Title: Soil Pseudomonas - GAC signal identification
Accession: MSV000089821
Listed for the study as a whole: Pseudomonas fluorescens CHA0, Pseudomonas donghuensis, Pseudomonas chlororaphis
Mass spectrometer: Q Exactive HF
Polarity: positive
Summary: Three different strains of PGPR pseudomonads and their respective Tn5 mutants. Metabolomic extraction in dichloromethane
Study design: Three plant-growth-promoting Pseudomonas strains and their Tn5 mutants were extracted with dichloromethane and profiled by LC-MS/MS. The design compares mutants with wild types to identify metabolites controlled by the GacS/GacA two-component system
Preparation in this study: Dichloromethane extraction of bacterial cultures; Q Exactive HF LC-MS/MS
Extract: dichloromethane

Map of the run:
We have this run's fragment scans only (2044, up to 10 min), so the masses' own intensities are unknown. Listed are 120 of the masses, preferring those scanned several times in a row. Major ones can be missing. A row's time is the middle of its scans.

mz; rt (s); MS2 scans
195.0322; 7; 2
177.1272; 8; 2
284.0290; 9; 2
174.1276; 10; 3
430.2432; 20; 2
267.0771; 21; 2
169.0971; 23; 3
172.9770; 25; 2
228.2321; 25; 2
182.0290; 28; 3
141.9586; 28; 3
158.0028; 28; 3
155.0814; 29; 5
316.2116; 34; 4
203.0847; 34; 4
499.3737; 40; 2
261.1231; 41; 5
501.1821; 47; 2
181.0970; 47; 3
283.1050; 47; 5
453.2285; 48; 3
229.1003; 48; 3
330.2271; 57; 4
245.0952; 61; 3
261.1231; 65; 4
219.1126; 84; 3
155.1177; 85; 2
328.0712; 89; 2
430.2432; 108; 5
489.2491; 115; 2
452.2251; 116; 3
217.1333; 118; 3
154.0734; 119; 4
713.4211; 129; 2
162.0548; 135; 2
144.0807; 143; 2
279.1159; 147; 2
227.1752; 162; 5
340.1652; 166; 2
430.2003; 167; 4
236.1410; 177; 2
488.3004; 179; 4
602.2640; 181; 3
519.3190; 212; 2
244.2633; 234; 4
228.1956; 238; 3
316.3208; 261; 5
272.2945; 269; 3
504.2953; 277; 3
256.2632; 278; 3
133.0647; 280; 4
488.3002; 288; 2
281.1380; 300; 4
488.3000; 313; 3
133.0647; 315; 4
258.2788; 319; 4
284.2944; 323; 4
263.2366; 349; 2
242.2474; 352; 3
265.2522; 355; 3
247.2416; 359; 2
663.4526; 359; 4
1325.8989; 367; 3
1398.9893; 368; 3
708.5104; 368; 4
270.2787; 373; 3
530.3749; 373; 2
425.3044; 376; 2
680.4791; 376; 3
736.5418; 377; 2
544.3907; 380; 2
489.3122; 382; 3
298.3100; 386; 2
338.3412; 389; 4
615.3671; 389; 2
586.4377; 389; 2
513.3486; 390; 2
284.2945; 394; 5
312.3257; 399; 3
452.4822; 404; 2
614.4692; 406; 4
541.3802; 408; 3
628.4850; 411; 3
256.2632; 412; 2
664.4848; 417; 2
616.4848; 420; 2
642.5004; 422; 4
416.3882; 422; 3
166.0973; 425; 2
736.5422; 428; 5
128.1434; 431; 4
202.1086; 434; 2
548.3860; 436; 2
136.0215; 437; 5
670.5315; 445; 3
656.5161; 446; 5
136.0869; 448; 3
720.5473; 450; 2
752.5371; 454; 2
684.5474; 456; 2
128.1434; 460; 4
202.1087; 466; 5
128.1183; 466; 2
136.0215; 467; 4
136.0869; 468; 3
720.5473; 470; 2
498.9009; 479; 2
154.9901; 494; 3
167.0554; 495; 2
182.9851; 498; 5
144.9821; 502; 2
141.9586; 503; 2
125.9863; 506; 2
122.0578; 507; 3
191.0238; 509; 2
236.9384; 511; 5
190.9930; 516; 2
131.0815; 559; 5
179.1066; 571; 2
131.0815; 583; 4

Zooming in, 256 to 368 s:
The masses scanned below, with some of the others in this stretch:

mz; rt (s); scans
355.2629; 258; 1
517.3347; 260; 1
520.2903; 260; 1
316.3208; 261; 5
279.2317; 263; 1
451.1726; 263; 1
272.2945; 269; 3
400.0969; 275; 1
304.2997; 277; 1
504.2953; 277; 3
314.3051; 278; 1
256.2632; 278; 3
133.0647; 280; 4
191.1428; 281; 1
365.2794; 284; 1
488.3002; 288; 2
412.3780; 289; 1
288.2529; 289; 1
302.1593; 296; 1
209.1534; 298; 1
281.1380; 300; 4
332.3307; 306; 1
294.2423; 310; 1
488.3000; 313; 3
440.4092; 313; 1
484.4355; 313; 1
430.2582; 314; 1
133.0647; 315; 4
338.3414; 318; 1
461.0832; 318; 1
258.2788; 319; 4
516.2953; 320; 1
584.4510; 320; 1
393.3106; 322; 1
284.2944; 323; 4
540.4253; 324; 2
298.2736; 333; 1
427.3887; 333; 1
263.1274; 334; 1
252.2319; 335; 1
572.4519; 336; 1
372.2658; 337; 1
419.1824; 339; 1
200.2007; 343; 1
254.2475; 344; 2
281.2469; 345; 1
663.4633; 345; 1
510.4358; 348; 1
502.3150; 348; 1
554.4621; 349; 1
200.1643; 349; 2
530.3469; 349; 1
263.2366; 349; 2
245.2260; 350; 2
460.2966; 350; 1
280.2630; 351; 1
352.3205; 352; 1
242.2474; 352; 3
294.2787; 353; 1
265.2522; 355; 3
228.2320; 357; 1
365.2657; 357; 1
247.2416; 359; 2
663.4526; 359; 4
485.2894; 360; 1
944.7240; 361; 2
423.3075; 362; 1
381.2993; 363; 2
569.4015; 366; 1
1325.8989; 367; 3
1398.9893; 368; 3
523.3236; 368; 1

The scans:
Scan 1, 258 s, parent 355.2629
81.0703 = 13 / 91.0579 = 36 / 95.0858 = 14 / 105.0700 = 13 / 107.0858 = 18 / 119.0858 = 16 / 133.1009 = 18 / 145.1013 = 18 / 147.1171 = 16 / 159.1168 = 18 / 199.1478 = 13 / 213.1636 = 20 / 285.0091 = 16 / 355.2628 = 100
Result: C24H35O2+; most likely C24H38O4 as [M+H-2H2O]+. No structure assigned. (p = 0.77).
Peaks: 355.2628 C24H35O2+ precursor; 213.1636 C16H21+; 199.1478 C15H19+; 159.1168 C12H15+; 147.1171 C11H15+; 145.1013 C11H13+; 133.1009 C10H13+; 119.0858 C9H11+; 107.0858 C8H11+; 105.0700 C8H9+; 95.0858 C7H11+; 81.0703 C6H9+
Candidates for C24H38O4 [M+H-2H2O]+, with the chance of each: Apocholic acid, CC(CCC(=O)O)C1CCC2=C3CCC4CC(O)CCC4(C)C3CC(O)C21C (19%); CC(CCC(=O)O)C1CCC2C3C(O)CC4CCC=CC4(C)C3CC(O)C12C (6%); none of these (75%)

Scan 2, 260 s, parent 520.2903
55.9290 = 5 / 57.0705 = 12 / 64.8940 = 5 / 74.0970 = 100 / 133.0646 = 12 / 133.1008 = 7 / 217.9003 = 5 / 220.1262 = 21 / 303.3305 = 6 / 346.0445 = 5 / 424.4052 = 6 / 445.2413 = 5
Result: Fragments with one fitting formula: 133.0646 C9H9O+, 74.0970 C4H12N+.

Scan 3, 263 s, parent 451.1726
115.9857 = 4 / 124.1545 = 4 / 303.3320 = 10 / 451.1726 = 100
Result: Best ion formula, uncertain: C24H28NaO7+. This ion alone may not settle the call.

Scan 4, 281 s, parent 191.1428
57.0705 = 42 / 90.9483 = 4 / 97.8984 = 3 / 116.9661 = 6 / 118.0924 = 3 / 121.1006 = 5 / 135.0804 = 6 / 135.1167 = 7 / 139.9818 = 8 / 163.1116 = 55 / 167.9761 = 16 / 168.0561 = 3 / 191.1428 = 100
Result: Composition C13H19O+; not identified further. A better scan would help confirm this. (p = 0.98).
Peaks: 191.1428 C13H19O+ precursor; 163.1116 C11H15O+ loss of C2H4; 135.1167 C10H15+ loss of C3H4O; 135.0804 C9H11O+ loss of C4H8; 121.1006 C9H13+ loss of C4H6O; 57.0705 C4H9+

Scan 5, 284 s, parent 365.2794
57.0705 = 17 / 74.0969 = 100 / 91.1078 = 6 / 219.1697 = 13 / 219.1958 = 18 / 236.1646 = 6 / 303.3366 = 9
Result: Best ion formula, uncertain: C21H37N2O3+. (p = 0.82).
Peaks: 236.1646 C14H22NO2+; 219.1958 C12H27O3+; 219.1697 C10H23N2O3+; 74.0969 C4H12N+; 57.0705 C4H9+

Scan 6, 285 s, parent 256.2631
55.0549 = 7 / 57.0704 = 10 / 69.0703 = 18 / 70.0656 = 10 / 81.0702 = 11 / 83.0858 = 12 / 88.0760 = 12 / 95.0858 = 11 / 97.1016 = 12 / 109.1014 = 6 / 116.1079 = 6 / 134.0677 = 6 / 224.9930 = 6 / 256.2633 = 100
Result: [M+H]+ of C16H33NO; a weak lead is Palmitamide, CCCCCCCCCCCCCCCC(N)=O or something close to it. (p = 0.57).
Peaks: 256.2633 C16H34NO+ precursor; 116.1079 C6H14NO+; 109.1014 C8H13+; 97.1016 C7H13+; 95.0858 C7H11+; 88.0760 C4H10NO+; 83.0858 C6H11+; 81.0702 C6H9+; 70.0656 C4H8N+; 69.0703 C5H9+; 57.0704 C4H9+; 55.0549 C4H7+

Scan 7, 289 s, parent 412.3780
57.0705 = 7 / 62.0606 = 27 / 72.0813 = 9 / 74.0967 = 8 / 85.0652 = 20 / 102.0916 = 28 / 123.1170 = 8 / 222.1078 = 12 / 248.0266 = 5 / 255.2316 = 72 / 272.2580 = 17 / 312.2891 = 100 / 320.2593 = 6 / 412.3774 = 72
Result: C25H50NO3+; most likely C25H49NO3 as [M+H]+. No structure assigned. (p = 0.87). Class: Fatty Acyls.
Peaks: 412.3774 C25H50NO3+ precursor; 312.2891 C19H38NO2+; 272.2580 C16H34NO2+; 255.2316 C16H31O2+; 123.1170 C9H15+; 102.0916 C5H12NO+; 85.0652 C5H9O+; 74.0967 C4H12N+; 72.0813 C4H10N+; 62.0606 C2H8NO+; 57.0705 C4H9+
Candidates for C25H49NO3 [M+H]+, with the chance of each: CCCCCCCCCCCCCC(=O)OCCN1C(C)(C)CC(O)CC1(C)C (in silico) (18%); none of these (82%)

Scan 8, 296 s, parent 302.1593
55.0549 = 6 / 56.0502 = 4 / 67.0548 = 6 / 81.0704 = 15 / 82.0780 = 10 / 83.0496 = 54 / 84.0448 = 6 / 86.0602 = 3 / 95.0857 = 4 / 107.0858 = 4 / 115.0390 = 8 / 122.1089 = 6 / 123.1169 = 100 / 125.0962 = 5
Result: Best ion formula, uncertain: C14H24NO6+. (p = 0.53).
Peaks: 125.0962 C8H13O+; 123.1169 C9H15+; 115.0390 C5H7O3+; 95.0857 C7H11+; 84.0448 C4H6NO+; 83.0496 C5H7O+; 81.0704 C6H9+; 67.0548 C5H7+; 56.0502 C3H6N+; 55.0549 C4H7+

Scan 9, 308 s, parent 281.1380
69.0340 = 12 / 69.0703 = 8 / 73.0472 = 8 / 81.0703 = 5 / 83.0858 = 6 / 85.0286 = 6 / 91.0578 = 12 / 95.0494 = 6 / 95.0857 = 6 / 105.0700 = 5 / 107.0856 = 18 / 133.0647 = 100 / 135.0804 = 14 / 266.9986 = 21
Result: C15H21O5+; most likely C15H20O5 as [M+H]+. No structure assigned. (p = 0.85).
Peaks: 135.0804 C9H11O+; 133.0647 C9H9O+; 107.0856 C8H11+; 105.0700 C8H9+; 95.0857 C7H11+; 95.0494 C6H7O+; 85.0286 C4H5O2+; 83.0858 C6H11+; 81.0703 C6H9+; 69.0703 C5H9+; 69.0340 C4H5O+

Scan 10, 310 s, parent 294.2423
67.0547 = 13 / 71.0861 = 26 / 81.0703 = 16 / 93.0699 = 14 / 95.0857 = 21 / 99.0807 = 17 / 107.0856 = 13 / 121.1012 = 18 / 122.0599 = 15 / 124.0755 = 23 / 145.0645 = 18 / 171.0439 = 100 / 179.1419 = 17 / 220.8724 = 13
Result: Composition C18H32NO2+; not identified further. (p = 0.92).
Peaks: 145.0645 C10H9O+; 121.1012 C9H13+; 107.0856 C8H11+; 99.0807 C6H11O+; 95.0857 C7H11+; 93.0699 C7H9+; 81.0703 C6H9+; 71.0861 C5H11+; 67.0547 C5H7+

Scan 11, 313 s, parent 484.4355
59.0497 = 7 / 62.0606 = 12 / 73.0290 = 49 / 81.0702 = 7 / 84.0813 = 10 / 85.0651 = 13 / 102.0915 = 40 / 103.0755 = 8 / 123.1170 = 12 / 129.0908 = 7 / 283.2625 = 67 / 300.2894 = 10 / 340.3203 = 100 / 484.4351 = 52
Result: Best ion formula, uncertain: C29H58NO4+. (p = 0.88).
Peaks: 484.4351 C29H58NO4+ precursor; 300.2894 C18H38NO2+; 283.2625 C18H35O2+; 129.0908 C7H13O2+; 123.1170 C9H15+; 103.0755 C5H11O2+; 102.0915 C5H12NO+; 85.0651 C5H9O+; 84.0813 C5H10N+; 81.0702 C6H9+; 73.0290 C3H5O2+; 62.0606 C2H8NO+; 59.0497 C3H7O+

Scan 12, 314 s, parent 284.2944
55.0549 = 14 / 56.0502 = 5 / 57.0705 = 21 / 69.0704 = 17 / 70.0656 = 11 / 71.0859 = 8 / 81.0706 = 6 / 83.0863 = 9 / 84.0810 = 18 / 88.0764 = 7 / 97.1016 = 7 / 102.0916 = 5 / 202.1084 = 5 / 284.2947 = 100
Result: C18H38NO+; most likely C18H37NO as [M+H]+. No structure assigned. (p = 0.87).
Peaks: 284.2947 C18H38NO+ precursor; 102.0916 C5H12NO+; 97.1016 C7H13+; 88.0764 C4H10NO+; 84.0810 C5H10N+; 83.0863 C6H11+; 81.0706 C6H9+; 71.0859 C5H11+; 70.0656 C4H8N+; 69.0704 C5H9+; 57.0705 C4H9+; 56.0502 C3H6N+; 55.0549 C4H7+
Candidates for C18H37NO [M+H]+, with the chance of each: N-octadecylidenehydroxylamine, CCCCCCCCCCCCCCCCCC=NO (18%); none of these (82%)

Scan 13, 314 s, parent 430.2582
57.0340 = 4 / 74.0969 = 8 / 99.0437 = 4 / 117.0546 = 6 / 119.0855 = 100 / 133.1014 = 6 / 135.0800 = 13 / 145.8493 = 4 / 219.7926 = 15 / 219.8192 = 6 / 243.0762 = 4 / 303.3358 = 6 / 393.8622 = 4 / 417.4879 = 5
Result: Formula candidates: C25H36NO5+, score 0.71. If C25H36NO5+: fragments: 135.0800 C9H11O+, 133.1014 C10H13+, 119.0855 C9H11+, 117.0546 C5H9O3+, 99.0437 C5H7O2+, 74.0969 C4H12N+, 57.0340 C3H5O+.

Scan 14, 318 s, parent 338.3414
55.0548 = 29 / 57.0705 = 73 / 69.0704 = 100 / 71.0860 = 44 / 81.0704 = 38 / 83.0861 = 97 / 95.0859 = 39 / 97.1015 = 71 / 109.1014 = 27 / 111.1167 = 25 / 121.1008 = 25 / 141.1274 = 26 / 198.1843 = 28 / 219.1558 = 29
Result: C22H44NO+; most likely C22H43NO as [M+H]+. No structure assigned. (p = 0.90). Class: Fatty Acyls.
Peaks: 141.1274 C9H17O+; 121.1008 C9H13+; 111.1167 C8H15+; 109.1014 C8H13+; 97.1015 C7H13+; 95.0859 C7H11+; 83.0861 C6H11+; 81.0704 C6H9+; 71.0860 C5H11+; 69.0704 C5H9+; 57.0705 C4H9+; 55.0548 C4H7+

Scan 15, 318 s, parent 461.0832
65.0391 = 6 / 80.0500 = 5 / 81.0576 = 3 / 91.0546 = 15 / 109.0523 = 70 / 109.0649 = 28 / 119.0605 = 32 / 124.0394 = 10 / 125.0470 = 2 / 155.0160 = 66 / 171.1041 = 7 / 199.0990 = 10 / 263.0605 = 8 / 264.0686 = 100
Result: [M+H]+ of C21H20N2O6S2; best candidate, uncertain: Pergafast 201, Cc1ccc(S(=O)(=O)NC(=O)Nc2cccc(OS(=O)(=O)c3ccc(C)cc3)c2)cc1. (p = 0.65). Class: Benzene and substituted derivatives.
Peaks: 155.0160 C7H7O2S+; 124.0394 C6H6NO2+; 119.0605 C7H7N2+; 109.0649 C7H9O+; 109.0523 C6H7NO+•; 91.0546 C7H7+; 80.0500 C5H6N+; 65.0391 C5H5+
Candidates for C21H20N2O6S2 [M+H]+, with the chance of each: Pergafast 201, Cc1ccc(S(=O)(=O)NC(=O)Nc2cccc(OS(=O)(=O)c3ccc(C)cc3)c2)cc1 (65%); none of these (35%)

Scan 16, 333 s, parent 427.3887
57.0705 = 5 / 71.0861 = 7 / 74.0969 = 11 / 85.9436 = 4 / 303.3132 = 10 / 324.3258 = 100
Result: C25H51N2O3+; most likely C25H50N2O3 as [M+H]+. No structure assigned. (p = 0.77).
Peaks: 324.3258 C21H42NO+; 74.0969 C4H12N+; 71.0861 C5H11+; 57.0705 C4H9+
Candidates for C25H50N2O3 [M+H]+, with the chance of each: carboxymethyl-dimethyl-[3-(octadecanoylamino)propyl]azanium, CCCCCCCCCCCCCCCCCC(=O)NCCC[N+](C)(C)CC(=O)[O-] (16%); none of these (84%)

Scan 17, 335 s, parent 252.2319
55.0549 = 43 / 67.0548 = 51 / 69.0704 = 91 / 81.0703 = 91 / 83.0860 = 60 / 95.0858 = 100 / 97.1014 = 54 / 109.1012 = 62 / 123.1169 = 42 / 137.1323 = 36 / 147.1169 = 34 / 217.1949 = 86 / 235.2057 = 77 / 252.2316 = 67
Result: Tentatively the lipid FA 16:2 amide (C16H29NO, [M+H]+). (p = 0.53).
Peaks: 252.2316 C16H30NO+ precursor; 235.2057 C16H27O+ loss of NH3; 217.1949 C16H25+ loss of H2O + NH3; 137.1323 C10H17+; 123.1169 C9H15+; 109.1012 C8H13+; 97.1014 C7H13+; 95.0858 C7H11+; 83.0860 C6H11+; 81.0703 C6H9+; 69.0704 C5H9+; 67.0548 C5H7+; 55.0549 C4H7+

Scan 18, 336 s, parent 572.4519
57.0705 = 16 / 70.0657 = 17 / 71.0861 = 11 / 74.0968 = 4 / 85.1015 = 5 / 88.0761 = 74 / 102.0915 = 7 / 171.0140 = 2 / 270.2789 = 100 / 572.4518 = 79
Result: Best ion formula, uncertain: C32H62NO7+. This ion alone may not settle the call. (p = 0.73).
Peaks: 572.4518 C32H62NO7+ precursor; 270.2789 C17H36NO+; 102.0915 C5H12NO+; 88.0761 C4H10NO+; 85.1015 C6H13+; 74.0968 C4H12N+; 71.0861 C5H11+; 70.0657 C4H8N+; 57.0705 C4H9+

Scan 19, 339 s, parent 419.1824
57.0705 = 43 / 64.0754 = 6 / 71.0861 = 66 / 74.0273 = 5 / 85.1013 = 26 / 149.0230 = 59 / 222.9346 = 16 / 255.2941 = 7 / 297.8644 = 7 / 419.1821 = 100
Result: C24H28NaO5+; most likely C24H28O5 as [M+Na]+. No structure assigned. This ion alone may not settle the call. (p = 0.70).
Peaks: 419.1821 C24H28NaO5+ precursor; 149.0230 C8H5O3+; 85.1013 C6H13+; 71.0861 C5H11+; 57.0705 C4H9+

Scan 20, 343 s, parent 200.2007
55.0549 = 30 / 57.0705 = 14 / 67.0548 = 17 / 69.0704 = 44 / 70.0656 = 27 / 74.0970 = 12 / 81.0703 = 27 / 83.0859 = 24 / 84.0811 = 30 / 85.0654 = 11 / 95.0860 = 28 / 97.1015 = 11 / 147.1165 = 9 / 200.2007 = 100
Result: C12H26NO+; most likely C12H25NO as [M+H]+. No structure assigned. (p = 0.85).
Peaks: 200.2007 C12H26NO+ precursor; 97.1015 C7H13+; 95.0860 C7H11+; 85.0654 C5H9O+; 84.0811 C5H10N+; 83.0859 C6H11+; 81.0703 C6H9+; 74.0970 C4H12N+; 70.0656 C4H8N+; 69.0704 C5H9+; 67.0548 C5H7+; 57.0705 C4H9+; 55.0549 C4H7+

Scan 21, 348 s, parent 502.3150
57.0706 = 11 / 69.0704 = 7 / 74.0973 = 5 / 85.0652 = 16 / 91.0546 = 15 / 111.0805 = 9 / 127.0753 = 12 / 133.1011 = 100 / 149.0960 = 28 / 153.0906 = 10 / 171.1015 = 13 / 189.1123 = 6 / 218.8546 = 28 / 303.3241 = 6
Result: Likely CCCc1ccc(C2OC(C(O)CO)C3OC(c4ccc(CCC)cc4)OC(CCC)C3O2)cc1 (C29H40O6, [M+NH4]+). (p = 0.77). Class: Benzene and substituted derivatives.
Peaks: 189.1123 C9H17O4+; 171.1015 C9H15O3+; 153.0906 C9H13O2+; 149.0960 C10H13O+; 133.1011 C10H13+; 127.0753 C7H11O2+; 111.0805 C7H11O+; 91.0546 C7H7+ benzyl/tropylium; 85.0652 C5H9O+; 69.0704 C5H9+; 57.0706 C4H9+
Candidates for C29H40O6 [M+NH4]+, with the chance of each: CCCc1ccc(C2OC(C(O)CO)C3OC(c4ccc(CCC)cc4)OC(CCC)C3O2)cc1 (77%); none of these (23%)

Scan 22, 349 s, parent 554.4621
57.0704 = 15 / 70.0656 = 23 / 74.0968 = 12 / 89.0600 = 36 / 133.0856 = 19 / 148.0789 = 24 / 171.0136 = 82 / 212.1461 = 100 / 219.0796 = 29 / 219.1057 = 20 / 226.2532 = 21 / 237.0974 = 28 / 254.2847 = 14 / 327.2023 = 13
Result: Composition C29H64NO8+; not identified further. A better scan would help confirm this. (p = 0.97).
Peaks: 327.2023 C14H31O8+; 254.2847 C17H36N+; 237.0974 C9H17O7+; 226.2532 C15H32N+; 57.0704 C4H9+

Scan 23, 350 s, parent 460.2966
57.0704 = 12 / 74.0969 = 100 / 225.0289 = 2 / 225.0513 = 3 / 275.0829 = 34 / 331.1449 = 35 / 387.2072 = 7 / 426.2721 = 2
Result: Fragments with one fitting formula: 74.0969 C4H12N+, 57.0704 C4H9+.

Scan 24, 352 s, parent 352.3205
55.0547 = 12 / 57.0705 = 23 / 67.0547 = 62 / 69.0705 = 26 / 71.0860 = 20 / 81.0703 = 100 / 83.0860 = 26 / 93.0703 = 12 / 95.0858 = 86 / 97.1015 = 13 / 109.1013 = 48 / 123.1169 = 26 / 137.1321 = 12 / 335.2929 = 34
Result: Tentatively the lipid FA 22:3 (C22H38O2, [M+NH4]+). (p = 0.51).
Peaks: 137.1321 C10H17+; 123.1169 C9H15+; 109.1013 C8H13+; 97.1015 C7H13+; 95.0858 C7H11+; 93.0703 C7H9+; 83.0860 C6H11+; 81.0703 C6H9+; 71.0860 C5H11+; 69.0705 C5H9+; 67.0547 C5H7+; 57.0705 C4H9+; 55.0547 C4H7+

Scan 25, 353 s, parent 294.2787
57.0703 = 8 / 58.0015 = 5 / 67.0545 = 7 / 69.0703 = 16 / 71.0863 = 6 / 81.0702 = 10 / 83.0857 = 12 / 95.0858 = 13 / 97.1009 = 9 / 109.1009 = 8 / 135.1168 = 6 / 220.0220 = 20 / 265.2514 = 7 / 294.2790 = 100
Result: Composition C19H36NO+; not identified further. (p = 1.00).
Peaks: 294.2790 C19H36NO+ precursor; 135.1168 C10H15+; 109.1009 C8H13+; 97.1009 C7H13+; 95.0858 C7H11+; 83.0857 C6H11+; 81.0702 C6H9+; 71.0863 C5H11+; 69.0703 C5H9+; 67.0545 C5H7+; 57.0703 C4H9+

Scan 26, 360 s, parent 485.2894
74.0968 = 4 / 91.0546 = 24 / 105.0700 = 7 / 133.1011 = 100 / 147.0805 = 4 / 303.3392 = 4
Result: Likely CCCc1ccc(C2OC(C(O)CO)C3OC(c4ccc(CCC)cc4)OC(CCC)C3O2)cc1 (C29H40O6, [M+H]+). (p = 0.87). Class: Benzene and substituted derivatives.
Peaks: 133.1011 C10H13+; 105.0700 C8H9+; 91.0546 C7H7+ benzyl/tropylium
Candidates for C29H40O6 [M+H]+, with the chance of each: CCCc1ccc(C2OC(C(O)CO)C3OC(c4ccc(CCC)cc4)OC(CCC)C3O2)cc1 (87%); none of these (13%)

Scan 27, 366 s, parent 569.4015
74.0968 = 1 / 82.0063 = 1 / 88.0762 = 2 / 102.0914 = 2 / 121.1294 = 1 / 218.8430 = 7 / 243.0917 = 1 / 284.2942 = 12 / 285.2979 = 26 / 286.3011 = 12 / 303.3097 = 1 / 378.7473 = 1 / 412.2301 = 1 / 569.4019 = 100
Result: Fragments with one fitting formula: 102.0914 C5H12NO+, 88.0762 C4H10NO+.

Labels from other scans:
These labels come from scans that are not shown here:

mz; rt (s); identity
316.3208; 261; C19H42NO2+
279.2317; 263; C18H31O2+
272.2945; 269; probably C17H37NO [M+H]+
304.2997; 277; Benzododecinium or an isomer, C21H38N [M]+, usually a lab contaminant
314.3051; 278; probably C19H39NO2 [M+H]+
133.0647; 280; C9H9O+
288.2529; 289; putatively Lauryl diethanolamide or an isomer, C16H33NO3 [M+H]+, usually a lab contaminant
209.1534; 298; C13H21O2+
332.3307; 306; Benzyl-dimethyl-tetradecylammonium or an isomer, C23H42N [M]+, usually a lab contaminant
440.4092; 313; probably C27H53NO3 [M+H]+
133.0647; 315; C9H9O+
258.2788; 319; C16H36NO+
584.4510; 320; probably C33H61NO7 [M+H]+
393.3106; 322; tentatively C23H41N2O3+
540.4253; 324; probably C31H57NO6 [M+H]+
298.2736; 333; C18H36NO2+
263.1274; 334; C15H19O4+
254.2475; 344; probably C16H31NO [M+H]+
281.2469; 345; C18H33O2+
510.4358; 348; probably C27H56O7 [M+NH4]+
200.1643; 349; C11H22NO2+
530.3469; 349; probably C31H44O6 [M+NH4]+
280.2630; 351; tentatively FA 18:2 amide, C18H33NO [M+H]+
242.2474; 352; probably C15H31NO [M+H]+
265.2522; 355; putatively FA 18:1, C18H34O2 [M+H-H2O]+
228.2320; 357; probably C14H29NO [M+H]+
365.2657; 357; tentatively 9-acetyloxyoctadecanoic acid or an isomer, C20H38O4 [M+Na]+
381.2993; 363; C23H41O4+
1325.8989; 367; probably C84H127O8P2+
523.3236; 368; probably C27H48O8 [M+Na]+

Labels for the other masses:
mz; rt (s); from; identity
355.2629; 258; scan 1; probably C24H38O4 [M+H-2H2O]+
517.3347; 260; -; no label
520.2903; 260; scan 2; no label
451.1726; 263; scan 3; tentatively C24H28NaO7+
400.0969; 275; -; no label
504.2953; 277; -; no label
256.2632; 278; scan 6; tentatively Palmitamide or an isomer, C16H33NO [M+H]+, usually a lab contaminant
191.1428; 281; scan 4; probably C13H19O+
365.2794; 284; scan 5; tentatively C21H37N2O3+
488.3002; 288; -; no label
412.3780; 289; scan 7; probably C25H49NO3 [M+H]+
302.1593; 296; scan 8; tentatively C14H24NO6+
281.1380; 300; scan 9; probably C15H20O5 [M+H]+
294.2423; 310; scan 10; C18H32NO2+
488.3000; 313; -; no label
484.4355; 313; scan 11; tentatively C29H58NO4+
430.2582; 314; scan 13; no label
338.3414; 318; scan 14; probably C22H43NO [M+H]+
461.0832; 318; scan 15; tentatively Pergafast 201, C21H20N2O6S2 [M+H]+
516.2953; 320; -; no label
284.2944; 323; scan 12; probably C18H37NO [M+H]+
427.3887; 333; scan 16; probably C25H50N2O3 [M+H]+
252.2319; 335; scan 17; tentatively FA 16:2 amide, C16H29NO [M+H]+
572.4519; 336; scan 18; tentatively C32H62NO7+
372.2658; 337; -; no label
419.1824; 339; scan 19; probably C24H28O5 [M+Na]+
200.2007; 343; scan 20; probably C12H25NO [M+H]+
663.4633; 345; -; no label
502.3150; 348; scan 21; likely CCCc1ccc(C2OC(C(O)CO)C3OC(c4ccc(CCC)cc4)OC(CCC)C3O2)cc1, C29H40O6 [M+NH4]+
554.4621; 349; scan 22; probably C29H64NO8+
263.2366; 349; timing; probably [M+H-NH3]+ of the molecule that gives 280.2630 (tentatively FA 18:2 amide)
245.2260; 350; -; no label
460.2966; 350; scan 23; no label
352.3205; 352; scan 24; tentatively FA 22:3, C22H38O2 [M+NH4]+
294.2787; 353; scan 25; C19H36NO+
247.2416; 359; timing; probably [M+H-2H2O]+ of the molecule that gives 265.2522 (putatively FA 18:1)
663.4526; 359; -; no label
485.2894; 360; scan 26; likely CCCc1ccc(C2OC(C(O)CO)C3OC(c4ccc(CCC)cc4)OC(CCC)C3O2)cc1, C29H40O6 [M+H]+
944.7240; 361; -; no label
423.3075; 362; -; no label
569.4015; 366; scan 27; no label
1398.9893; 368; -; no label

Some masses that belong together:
- At 351 s, 2 masses probably come from one molecule, tentatively FA 18:2 amide (C18H33NO): 280.2630 [M+H]+ and 263.2366 [M+H-NH3]+.
- At 355 s, 2 masses probably come from one molecule, putatively FA 18:1 (C18H34O2): 265.2522 [M+H-H2O]+ and 247.2416 [M+H-2H2O]+.